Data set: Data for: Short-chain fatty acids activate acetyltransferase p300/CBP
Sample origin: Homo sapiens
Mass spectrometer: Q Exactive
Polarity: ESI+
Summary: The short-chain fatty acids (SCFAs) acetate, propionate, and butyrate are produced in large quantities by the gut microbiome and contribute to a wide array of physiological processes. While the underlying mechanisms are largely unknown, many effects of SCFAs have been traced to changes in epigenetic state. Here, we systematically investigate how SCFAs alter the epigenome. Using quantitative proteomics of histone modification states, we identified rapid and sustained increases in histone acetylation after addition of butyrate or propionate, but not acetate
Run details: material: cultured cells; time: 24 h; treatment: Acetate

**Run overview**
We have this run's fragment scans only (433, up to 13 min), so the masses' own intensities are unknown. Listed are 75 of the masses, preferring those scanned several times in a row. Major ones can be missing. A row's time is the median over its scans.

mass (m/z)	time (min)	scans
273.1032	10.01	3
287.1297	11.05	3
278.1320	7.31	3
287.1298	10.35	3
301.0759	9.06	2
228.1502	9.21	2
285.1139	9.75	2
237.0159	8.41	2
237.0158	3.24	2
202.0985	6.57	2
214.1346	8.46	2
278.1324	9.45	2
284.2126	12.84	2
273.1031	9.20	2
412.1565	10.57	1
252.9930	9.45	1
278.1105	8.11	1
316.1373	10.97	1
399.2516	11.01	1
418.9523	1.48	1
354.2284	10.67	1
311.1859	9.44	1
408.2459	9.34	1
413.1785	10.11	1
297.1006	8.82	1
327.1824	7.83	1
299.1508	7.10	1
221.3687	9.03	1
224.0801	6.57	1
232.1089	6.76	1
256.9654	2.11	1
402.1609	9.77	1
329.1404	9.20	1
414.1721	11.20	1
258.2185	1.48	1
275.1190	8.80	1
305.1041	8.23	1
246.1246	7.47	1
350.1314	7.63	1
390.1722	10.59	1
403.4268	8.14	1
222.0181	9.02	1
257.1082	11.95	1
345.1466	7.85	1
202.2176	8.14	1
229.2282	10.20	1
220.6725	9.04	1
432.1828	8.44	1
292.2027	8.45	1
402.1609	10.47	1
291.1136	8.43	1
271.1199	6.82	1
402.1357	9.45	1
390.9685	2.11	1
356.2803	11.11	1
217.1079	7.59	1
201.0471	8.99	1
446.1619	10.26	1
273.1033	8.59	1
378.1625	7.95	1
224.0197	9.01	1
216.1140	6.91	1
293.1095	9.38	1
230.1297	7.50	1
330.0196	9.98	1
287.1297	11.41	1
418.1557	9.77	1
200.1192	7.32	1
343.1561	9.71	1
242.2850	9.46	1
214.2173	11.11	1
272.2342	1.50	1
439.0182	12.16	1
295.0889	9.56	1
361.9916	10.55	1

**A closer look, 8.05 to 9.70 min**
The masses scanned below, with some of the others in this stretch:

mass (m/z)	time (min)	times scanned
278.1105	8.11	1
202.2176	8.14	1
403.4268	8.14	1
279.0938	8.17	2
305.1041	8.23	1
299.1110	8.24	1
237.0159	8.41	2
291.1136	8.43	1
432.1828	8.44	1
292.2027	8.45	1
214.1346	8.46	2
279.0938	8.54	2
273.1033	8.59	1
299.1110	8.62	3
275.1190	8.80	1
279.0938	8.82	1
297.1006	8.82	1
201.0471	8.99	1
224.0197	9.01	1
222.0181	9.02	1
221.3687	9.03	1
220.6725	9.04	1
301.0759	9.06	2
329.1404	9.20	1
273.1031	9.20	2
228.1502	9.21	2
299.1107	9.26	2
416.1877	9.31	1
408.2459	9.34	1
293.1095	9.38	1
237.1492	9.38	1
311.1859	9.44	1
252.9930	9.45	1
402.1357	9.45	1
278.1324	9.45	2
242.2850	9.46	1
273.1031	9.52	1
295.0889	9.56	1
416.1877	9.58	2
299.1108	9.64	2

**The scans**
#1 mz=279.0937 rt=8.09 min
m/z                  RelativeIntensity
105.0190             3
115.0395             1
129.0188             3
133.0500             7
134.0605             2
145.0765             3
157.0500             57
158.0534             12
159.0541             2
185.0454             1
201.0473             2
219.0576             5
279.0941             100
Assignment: Best ion formula, uncertain: C18H16OP+.

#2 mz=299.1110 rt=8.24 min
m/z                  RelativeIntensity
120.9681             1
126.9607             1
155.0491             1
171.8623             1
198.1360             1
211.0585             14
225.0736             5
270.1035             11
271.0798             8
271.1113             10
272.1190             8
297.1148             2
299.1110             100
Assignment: [M+Na]+ of C12H20O7: Triethyl citrate, CCOC(=O)CC(O)(CC(=O)OCC)C(=O)OCC.

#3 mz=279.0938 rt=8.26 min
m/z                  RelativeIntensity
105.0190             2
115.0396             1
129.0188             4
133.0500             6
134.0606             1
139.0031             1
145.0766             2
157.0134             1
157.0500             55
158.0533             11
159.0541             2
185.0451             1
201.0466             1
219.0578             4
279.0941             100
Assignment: Best ion formula, uncertain: C18H16OP+.

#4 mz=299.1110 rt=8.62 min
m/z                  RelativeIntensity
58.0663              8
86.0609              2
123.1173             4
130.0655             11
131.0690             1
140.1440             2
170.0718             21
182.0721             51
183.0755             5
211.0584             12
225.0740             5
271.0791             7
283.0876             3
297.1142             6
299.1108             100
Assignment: Ion formula C12H20NaO7+; adduct and structure open.

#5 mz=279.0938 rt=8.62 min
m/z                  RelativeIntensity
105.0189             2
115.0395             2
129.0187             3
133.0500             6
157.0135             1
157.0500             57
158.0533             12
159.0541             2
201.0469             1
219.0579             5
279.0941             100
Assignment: Best ion formula, uncertain: C18H16OP+.

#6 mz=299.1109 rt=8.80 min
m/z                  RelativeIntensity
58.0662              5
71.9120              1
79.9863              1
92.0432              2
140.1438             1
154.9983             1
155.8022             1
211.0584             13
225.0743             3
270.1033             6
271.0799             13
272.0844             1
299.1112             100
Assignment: Likely Triethyl citrate, CCOC(=O)CC(O)(CC(=O)OCC)C(=O)OCC (C12H20O7, [M+Na]+). A better scan would help confirm this. Confidence 0.89.
Candidates for C12H20O7 [M+Na]+, with the chance of each:
89% Triethyl citrate, CCOC(=O)CC(O)(CC(=O)OCC)C(=O)OCC
11% none of these
Fragment ions:
m/z 299.1112 C12H20NaO7+ precursor
m/z 271.0799 C10H16NaO7+ (loss of C2H4)
m/z 225.0743 C9H14NaO5+ (loss of C3H6O2)
m/z 211.0584 C8H12NaO5+ (loss of C4H8O2)

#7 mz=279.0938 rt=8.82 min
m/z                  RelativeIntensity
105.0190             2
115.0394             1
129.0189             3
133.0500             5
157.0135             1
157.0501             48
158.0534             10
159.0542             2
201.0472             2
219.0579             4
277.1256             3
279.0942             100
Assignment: Best ion formula, uncertain: C18H16OP+.

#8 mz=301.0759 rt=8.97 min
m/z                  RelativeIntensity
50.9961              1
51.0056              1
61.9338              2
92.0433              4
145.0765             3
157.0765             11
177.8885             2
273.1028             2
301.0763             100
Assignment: Best ion formula, uncertain: C18H15NaOP+. This ion alone may not settle the call.

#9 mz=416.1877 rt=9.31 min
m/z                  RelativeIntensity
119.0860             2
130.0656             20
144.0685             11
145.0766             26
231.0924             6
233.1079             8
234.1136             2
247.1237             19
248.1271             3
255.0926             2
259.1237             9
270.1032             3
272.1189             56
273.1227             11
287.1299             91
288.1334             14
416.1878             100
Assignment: Low-mass fragments fit 145.0766 C9H9N2+, 130.0656 C9H8N+. Formula: undetermined. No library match.

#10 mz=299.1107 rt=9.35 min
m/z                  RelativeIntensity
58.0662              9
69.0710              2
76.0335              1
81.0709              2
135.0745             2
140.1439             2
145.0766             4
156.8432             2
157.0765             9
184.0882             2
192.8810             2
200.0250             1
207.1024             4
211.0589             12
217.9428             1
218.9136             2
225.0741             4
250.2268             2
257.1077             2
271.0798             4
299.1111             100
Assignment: Ion formula C12H20NaO7+; adduct and structure open. A better scan would help confirm this.

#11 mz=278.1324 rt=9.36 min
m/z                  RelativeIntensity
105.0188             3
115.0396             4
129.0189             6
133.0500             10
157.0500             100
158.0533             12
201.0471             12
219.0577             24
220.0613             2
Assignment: Likely Triethyl citrate, CCOC(=O)CC(O)(CC(=O)OCC)C(=O)OCC (C12H20O7, [M+H]+). The selected precursor is its M+1 isotope peak. Confidence 0.83.

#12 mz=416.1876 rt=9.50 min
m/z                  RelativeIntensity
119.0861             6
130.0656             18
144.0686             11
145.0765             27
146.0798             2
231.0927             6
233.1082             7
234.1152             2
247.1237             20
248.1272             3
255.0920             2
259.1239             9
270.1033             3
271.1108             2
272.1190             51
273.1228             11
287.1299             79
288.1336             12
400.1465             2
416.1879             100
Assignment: Low-mass fragments fit 145.0765 C9H9N2+, 130.0656 C9H8N+, 119.0861 C9H11+. Formula: undetermined. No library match.

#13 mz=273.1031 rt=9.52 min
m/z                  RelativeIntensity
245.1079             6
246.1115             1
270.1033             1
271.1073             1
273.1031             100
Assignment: Best ion formula, uncertain: C18H13N2O+. Confidence 0.68.
Candidates for C18H12N2O [M+H]+, with the chance of each:
13% 11,12-dihydroindolo[2,3-a]carbazol-5-ol, Oc1cc2c3ccccc3[nH]c2c2[nH]c3ccccc3c12
12% 5,7-dihydroindolo[2,3-b]carbazol-6-ol, Oc1c2[nH]c3ccccc3c2cc2c1[nH]c1ccccc12
6% O=C1C2=C3Nc4ccccc4C3C=CN2c2ccccc21
5% 9-(4-hydroxyphenyl)-2,7-phenanthroline, Oc1ccc(-c2cnc3ccc4ccncc4c3c2)cc1
64% none of these
Fragment ions:
m/z 273.1031 C18H13N2O+ precursor
m/z 245.1079 C17H13N2+ (loss of CO)

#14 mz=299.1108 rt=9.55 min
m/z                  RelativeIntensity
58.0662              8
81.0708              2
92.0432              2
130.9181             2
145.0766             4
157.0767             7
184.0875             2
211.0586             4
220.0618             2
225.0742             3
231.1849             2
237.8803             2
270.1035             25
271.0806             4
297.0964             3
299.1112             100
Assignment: Ion formula C12H20NaO7+; adduct and structure open.

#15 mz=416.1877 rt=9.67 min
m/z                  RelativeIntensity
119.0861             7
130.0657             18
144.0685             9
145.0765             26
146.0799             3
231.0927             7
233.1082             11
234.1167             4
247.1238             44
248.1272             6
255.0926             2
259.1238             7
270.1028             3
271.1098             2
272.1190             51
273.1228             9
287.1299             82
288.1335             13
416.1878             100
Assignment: Low-mass fragments fit 145.0765 C9H9N2+, 130.0657 C9H8N+, 119.0861 C9H11+. Formula: undetermined. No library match.

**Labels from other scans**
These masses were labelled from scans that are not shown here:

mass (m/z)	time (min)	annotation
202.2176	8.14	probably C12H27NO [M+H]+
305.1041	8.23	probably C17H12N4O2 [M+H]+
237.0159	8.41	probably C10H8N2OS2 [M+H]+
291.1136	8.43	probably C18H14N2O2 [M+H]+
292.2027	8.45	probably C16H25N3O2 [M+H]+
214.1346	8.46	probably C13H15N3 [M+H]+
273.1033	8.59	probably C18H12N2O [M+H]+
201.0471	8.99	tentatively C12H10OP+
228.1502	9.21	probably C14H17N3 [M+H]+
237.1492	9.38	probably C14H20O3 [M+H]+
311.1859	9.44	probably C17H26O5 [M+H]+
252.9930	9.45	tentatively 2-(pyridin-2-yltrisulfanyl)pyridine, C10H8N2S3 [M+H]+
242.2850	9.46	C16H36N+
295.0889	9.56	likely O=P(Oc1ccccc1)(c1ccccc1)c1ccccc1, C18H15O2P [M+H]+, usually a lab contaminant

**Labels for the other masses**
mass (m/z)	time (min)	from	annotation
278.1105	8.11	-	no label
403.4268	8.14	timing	probably [2M+H]+ of the molecule that gives 202.2176 (C12H27NO)
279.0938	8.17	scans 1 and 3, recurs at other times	tentatively C18H16OP+ (perhaps background, or a peak's tail)
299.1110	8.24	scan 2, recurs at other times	likely Triethyl citrate, C12H20O7 [M+Na]+, usually a lab contaminant (perhaps background, or a peak's tail)
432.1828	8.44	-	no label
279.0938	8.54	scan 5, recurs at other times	tentatively C18H16OP+ (perhaps background, or a peak's tail)
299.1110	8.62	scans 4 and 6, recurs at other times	likely Triethyl citrate, C12H20O7 [M+Na]+, usually a lab contaminant (perhaps background, or a peak's tail)
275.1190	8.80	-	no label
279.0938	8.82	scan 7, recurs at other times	tentatively C18H16OP+ (perhaps background, or a peak's tail)
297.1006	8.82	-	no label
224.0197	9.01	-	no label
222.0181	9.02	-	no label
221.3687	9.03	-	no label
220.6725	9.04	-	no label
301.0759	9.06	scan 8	tentatively C18H15NaOP+
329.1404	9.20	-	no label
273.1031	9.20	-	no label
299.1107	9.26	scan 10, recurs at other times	probably C12H20NaO7+ (perhaps background, or a peak's tail)
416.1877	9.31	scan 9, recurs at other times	no label (perhaps background, or a peak's tail)
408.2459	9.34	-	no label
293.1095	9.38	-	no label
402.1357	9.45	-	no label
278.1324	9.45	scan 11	perhaps an isotope peak of C12H21O7+
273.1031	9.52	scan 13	tentatively C18H13N2O+
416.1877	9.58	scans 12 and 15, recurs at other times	no label (perhaps background, or a peak's tail)
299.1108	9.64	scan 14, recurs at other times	probably C12H20NaO7+ (perhaps background, or a peak's tail)

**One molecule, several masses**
- At 8.14 min, 2 masses probably come from one molecule, C12H27NO: 202.2176 [M+H]+ and 403.4268 [2M+H]+.